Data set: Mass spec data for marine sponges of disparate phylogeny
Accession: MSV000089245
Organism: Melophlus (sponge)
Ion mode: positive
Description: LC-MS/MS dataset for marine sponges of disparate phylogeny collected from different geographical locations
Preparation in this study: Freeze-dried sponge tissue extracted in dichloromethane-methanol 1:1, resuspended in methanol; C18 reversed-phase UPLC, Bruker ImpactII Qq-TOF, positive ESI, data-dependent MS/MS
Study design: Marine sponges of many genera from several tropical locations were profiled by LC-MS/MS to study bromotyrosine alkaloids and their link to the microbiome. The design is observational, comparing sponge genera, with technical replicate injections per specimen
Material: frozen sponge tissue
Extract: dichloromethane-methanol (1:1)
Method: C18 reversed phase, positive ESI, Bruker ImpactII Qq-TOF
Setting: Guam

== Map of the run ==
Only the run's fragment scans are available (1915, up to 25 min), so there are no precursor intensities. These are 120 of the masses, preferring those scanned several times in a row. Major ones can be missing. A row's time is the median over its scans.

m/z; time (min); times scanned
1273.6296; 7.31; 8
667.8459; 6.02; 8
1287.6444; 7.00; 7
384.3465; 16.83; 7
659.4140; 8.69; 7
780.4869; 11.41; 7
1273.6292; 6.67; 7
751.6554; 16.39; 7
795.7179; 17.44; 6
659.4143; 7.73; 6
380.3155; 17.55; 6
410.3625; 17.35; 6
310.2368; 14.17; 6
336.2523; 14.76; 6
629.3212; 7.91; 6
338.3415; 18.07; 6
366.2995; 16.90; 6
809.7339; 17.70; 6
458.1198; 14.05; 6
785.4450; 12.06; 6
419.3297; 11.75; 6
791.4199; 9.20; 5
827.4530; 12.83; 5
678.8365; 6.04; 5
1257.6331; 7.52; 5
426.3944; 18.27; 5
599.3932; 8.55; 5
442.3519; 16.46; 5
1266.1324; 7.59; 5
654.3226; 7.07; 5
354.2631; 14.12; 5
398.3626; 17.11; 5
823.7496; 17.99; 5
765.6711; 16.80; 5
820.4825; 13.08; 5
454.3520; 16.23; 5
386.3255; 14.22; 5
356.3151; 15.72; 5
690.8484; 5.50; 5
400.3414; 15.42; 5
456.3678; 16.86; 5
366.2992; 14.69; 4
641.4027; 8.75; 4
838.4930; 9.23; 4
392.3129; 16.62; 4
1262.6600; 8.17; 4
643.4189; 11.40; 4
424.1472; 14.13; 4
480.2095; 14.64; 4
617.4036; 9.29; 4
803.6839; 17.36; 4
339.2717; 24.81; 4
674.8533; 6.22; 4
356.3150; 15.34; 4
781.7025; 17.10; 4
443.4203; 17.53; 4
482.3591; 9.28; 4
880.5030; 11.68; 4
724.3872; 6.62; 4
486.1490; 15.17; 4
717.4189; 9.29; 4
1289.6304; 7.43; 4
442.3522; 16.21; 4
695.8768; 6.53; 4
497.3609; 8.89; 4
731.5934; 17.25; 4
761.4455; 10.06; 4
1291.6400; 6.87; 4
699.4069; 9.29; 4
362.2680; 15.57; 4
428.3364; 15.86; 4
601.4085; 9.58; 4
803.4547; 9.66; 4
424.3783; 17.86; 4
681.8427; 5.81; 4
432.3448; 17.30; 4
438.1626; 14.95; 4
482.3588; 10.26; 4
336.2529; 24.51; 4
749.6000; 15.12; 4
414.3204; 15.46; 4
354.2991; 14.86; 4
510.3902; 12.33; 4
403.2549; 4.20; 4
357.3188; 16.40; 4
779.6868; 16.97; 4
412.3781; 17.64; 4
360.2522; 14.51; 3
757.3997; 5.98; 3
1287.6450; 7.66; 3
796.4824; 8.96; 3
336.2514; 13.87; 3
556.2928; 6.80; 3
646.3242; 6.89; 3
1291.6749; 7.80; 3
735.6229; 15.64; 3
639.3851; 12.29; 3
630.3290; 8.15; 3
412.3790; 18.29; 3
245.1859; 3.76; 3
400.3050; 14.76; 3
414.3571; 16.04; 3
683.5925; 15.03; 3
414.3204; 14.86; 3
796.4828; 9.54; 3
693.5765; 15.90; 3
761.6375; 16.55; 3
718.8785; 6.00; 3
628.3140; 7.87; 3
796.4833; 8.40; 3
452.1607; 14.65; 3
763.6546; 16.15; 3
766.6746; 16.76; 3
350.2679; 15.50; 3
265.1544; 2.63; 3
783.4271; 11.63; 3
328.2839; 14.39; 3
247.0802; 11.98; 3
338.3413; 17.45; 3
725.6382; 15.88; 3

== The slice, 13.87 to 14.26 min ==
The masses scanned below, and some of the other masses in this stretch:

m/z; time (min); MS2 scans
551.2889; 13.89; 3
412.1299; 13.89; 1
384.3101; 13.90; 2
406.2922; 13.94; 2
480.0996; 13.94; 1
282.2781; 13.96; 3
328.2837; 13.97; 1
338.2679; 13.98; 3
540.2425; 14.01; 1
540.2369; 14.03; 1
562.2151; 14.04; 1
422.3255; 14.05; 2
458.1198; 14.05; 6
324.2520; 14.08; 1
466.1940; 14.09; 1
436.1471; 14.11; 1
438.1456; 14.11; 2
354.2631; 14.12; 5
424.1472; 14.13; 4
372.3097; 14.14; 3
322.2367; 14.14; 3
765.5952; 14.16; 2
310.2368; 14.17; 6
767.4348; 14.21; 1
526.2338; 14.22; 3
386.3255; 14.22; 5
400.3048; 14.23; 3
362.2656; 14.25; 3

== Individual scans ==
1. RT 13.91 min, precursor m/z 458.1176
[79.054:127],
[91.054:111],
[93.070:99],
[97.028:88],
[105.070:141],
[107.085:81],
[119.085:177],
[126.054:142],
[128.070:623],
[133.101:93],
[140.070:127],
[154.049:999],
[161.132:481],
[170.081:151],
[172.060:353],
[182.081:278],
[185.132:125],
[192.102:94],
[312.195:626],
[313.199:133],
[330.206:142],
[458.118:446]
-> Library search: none. No formula scored well. Low-mass fragments fit 161.132 C12H17+, 140.070 C7H10NO2+, 119.085 C9H11+, 105.070 C8H9+, 79.054 C6H7+.

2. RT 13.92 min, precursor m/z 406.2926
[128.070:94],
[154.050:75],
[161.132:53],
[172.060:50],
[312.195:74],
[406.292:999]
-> Likely formula C22H41NO4 ([M+Na]+, ion C22H41NNaO4+). Another ion of the same compound would help confirm this.

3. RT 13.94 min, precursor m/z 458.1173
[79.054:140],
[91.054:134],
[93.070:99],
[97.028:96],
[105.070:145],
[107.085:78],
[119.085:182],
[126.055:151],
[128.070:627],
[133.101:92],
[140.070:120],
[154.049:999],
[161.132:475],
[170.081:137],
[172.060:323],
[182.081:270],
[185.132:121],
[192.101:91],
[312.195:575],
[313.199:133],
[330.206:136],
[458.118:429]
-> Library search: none. No formula scored well. Low-mass fragments fit 161.132 C12H17+, 154.049 C7H8NO3+, 126.055 C6H8NO2+, 119.085 C9H11+, 105.070 C8H9+.

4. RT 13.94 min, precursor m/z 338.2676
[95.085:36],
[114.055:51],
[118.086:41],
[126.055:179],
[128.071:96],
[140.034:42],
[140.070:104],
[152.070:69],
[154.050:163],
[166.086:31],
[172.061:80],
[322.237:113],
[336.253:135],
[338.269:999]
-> Assigned ions: 322.237 C19H32NO3+, 154.050 C7H8NO3+, 126.055 C6H8NO2+. Likely CCCCCCCCCCCCCC(=O)c1c(O)c(C)n(C)c1O or a close isomer (C20H35NO3, [M+H]+).
Ranked candidates for C20H35NO3 [M+H]+:
CCCCCCCCCCCCCC(=O)c1c(O)c(C)n(C)c1O 18%
CC(C)CCCCCCCCCCC(O)=C1C(=O)C(C)N(C)C1=O (in silico) 7%
3-(1-hydroxypentadecylidene)-1-methylpyrrolidine-2,4-dione, CCCCCCCCCCCCCCC(O)=C1C(=O)CN(C)C1=O 5%
CCC(C)CCCCCCCCCCC(O)=C1C(=O)CN(C)C1=O 4%
something else 66%

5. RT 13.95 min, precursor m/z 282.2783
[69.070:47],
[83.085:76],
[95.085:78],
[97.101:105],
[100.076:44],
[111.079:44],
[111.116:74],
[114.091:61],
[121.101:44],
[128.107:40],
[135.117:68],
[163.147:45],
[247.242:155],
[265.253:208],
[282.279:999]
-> A weak lead: FA 18:1 amide, C18H35NO, [M+H]+.

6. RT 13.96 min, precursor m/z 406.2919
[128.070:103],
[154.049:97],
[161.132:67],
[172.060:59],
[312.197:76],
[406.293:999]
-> Likely formula C22H41NO4 ([M+Na]+, ion C22H41NNaO4+). Another ion of the same compound would help confirm this.

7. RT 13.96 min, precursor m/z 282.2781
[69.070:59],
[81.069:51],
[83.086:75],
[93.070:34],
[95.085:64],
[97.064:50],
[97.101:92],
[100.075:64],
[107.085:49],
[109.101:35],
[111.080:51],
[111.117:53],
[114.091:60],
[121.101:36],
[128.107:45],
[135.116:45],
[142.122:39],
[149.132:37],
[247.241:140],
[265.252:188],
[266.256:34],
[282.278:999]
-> A weak lead: FA 18:1 amide, C18H35NO, [M+H]+.

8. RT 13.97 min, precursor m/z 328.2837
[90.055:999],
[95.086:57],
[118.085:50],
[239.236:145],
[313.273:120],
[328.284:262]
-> Likely formula C19H37NO3 ([M+H]+, ion C19H38NO3+).
Ranked candidates for C19H37NO3 [M+H]+:
Ala-C16:0, CCCCCCCCCCCCCCCC(=O)NC(C)C(=O)O 19%
something else 81%

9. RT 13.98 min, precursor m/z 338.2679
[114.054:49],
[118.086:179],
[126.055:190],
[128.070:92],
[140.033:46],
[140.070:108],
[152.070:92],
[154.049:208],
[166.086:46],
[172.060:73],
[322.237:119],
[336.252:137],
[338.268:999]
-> Fragment formulas: 322.237 C19H32NO3+, 154.049 C7H8NO3+, 152.070 C8H10NO2+, 140.070 C7H10NO2+, 126.055 C6H8NO2+, 118.086 C5H12NO2+. Likely CCCCCCCCCCCCCC(=O)c1c(O)c(C)n(C)c1O or a close isomer (C20H35NO3, [M+H]+).
Ranked candidates for C20H35NO3 [M+H]+:
CCCCCCCCCCCCCC(=O)c1c(O)c(C)n(C)c1O 18%
CC(C)CCCCCCCCCCC(O)=C1C(=O)C(C)N(C)C1=O (in silico) 7%
3-(1-hydroxypentadecylidene)-1-methylpyrrolidine-2,4-dione, CCCCCCCCCCCCCCC(O)=C1C(=O)CN(C)C1=O 5%
CCC(C)CCCCCCCCCCC(O)=C1C(=O)CN(C)C1=O 4%
something else 66%

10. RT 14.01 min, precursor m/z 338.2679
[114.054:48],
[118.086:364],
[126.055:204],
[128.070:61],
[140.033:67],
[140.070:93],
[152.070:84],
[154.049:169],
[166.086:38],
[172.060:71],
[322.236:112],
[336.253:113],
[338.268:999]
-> Likely CCCCCCCCCCCCCC(=O)c1c(O)c(C)n(C)c1O or a close isomer (C20H35NO3, [M+H]+).
Ranked candidates for C20H35NO3 [M+H]+:
CCCCCCCCCCCCCC(=O)c1c(O)c(C)n(C)c1O 18%
CC(C)CCCCCCCCCCC(O)=C1C(=O)C(C)N(C)C1=O (in silico) 7%
3-(1-hydroxypentadecylidene)-1-methylpyrrolidine-2,4-dione, CCCCCCCCCCCCCCC(O)=C1C(=O)CN(C)C1=O 5%
CCC(C)CCCCCCCCCCC(O)=C1C(=O)CN(C)C1=O 4%
something else 66%

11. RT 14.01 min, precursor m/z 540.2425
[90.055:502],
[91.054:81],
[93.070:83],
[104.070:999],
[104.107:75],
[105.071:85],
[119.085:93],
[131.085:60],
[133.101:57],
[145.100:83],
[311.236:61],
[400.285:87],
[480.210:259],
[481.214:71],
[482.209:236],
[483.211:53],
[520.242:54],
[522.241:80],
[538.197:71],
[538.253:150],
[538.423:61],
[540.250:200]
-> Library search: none. No formula scored well. Low-mass fragments fit 145.100 C11H13+, 119.085 C9H11+, 104.070 C4H10NO2+, 93.070 C7H9+, 90.055 C3H8NO2+.

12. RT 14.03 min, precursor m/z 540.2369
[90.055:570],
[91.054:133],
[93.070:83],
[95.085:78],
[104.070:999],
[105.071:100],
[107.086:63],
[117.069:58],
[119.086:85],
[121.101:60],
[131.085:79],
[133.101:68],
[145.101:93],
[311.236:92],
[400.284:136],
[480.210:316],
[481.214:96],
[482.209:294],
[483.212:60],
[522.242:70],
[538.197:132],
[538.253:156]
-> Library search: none. No formula scored well. Low-mass fragments fit 145.101 C11H13+, 119.086 C9H11+, 104.070 C4H10NO2+, 91.054 C7H7+, 90.055 C3H8NO2+.

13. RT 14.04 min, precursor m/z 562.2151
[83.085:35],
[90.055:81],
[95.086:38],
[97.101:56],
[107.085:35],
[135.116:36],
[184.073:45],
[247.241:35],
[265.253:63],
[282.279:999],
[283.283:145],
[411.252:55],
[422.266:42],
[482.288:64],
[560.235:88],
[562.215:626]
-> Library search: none. No formula scored well. Low-mass fragments fit 97.101 C7H13+, 90.055 C3H8NO2+.

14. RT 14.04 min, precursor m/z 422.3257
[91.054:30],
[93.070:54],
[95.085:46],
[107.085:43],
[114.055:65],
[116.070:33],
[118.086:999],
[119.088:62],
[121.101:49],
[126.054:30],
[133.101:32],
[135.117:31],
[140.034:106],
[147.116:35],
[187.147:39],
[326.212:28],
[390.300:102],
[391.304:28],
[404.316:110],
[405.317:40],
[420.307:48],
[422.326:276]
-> Composition C25H44NO4+; not identified further.

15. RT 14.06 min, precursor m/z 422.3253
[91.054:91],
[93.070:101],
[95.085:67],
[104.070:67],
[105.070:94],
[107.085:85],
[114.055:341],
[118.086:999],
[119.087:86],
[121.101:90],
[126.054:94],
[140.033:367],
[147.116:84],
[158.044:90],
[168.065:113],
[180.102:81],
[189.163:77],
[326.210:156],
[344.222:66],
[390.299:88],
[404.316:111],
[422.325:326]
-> Fragments: 140.033 C6H6NO3+, 118.086 C5H12NO2+. Composition C25H44NO4+; not identified further.

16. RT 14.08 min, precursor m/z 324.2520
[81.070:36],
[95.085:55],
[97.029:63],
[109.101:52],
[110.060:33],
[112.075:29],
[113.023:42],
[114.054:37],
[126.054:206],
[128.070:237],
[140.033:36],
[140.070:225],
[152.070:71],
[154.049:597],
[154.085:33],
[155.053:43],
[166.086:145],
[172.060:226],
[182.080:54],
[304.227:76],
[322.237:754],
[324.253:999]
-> Likely formula C19H33NO3 ([M+H]+, ion C19H34NO3+). Class: Pyrrolidines.
Ranked candidates for C19H33NO3 [M+H]+:
Melophlin O, CCC(C)CCCCCCCCC(O)=C1C(=O)C(C)N(C)C1=O 15%
Melophlin N, CC(C)CCCCCCCCCC(O)=C1C(=O)C(C)N(C)C1=O 12%
Melophlin C, CCCCCCCC(C)CCCC(O)=C1C(=O)C(C)N(C)C1=O 9%
melophlin B, CCCCCCCCC(C)CCC(O)=C1C(=O)C(C)N(C)C1=O 6%
something else 58%

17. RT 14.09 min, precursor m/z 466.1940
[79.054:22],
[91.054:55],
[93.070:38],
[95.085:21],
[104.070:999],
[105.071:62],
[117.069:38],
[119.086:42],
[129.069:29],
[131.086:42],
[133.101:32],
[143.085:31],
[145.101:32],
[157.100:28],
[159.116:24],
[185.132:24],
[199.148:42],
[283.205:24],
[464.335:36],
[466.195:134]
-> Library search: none. No formula scored well. Low-mass fragments fit 104.070 C4H10NO2+, 91.054 C7H7+.

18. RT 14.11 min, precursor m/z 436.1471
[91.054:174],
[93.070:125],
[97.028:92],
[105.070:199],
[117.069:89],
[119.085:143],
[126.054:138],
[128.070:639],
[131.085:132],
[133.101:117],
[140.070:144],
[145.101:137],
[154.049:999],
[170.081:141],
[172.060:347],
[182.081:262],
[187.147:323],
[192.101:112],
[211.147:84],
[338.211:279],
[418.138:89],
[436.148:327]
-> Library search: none. Tentative formulas, best first: C16H27N3O9P+ 0.48; C23H22N3O6+ 0.11; C21H23N3NaO6+ 0.09. Low-mass fragments fit 145.101 C11H13+, 131.085 C10H11+, 119.085 C9H11+, 105.070 C8H9+, 91.054 C7H7+.

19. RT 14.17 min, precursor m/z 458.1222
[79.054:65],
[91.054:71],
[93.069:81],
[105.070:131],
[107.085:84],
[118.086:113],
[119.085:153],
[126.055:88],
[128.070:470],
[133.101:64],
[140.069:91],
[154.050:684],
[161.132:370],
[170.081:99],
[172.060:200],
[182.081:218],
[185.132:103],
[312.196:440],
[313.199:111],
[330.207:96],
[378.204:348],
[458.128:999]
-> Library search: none. No formula scored well. Low-mass fragments fit 161.132 C12H17+, 154.050 C7H8NO3+, 119.085 C9H11+, 118.086 C5H12NO2+, 105.070 C8H9+.

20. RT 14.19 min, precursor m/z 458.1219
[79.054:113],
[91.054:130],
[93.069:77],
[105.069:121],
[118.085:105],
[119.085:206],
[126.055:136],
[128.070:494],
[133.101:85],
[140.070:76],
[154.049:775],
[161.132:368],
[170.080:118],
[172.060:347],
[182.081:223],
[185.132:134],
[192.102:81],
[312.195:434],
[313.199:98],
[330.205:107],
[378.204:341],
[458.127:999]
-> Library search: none. No formula scored well. Low-mass fragments fit 161.132 C12H17+, 128.070 C6H10NO2+, 119.085 C9H11+, 105.069 C8H9+, 91.054 C7H7+.

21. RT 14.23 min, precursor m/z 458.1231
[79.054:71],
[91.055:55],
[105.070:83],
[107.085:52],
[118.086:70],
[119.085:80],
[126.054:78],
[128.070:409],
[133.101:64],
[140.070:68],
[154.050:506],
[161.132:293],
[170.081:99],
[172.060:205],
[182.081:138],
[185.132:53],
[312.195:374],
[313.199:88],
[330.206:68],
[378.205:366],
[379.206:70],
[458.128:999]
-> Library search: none. No formula scored well. Low-mass fragments fit 161.132 C12H17+, 154.050 C7H8NO3+, 119.085 C9H11+, 105.070 C8H9+, 79.054 C6H7+.

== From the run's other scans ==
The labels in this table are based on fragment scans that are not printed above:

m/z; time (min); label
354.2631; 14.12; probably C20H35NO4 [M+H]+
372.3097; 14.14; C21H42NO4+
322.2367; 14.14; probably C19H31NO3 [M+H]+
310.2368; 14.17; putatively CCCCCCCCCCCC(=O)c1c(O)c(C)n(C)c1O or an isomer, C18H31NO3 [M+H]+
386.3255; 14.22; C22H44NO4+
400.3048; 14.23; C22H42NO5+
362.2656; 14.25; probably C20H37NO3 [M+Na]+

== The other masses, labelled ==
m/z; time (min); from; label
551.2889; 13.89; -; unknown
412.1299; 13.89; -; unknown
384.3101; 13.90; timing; probably [M+H]+ of the molecule that gives 406.2922 (C22H41NO4)
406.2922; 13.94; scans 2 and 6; probably C22H41NO4 [M+Na]+
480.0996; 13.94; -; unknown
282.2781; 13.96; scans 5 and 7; tentatively FA 18:1 amide, C18H35NO [M+H]+, usually a lab contaminant
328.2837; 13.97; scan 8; probably C19H37NO3 [M+H]+
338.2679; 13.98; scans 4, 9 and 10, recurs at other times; likely CCCCCCCCCCCCCC(=O)c1c(O)c(C)n(C)c1O or an isomer, C20H35NO3 [M+H]+ (perhaps background, or a peak's tail)
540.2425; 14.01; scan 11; unknown
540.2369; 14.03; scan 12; unknown
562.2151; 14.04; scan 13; unknown
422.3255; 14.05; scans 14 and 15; C25H44NO4+
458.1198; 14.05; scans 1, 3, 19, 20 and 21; unknown
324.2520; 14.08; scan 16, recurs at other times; probably C19H33NO3 [M+H]+ (perhaps background, or a peak's tail)
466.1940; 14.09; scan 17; unknown
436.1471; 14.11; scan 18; unknown
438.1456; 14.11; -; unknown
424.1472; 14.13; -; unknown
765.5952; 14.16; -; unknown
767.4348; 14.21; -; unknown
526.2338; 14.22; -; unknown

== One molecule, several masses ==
- At 13.94 min, 2 masses probably come from one molecule, C22H41NO4: 406.2922 [M+Na]+ and 384.3101 [M+H]+.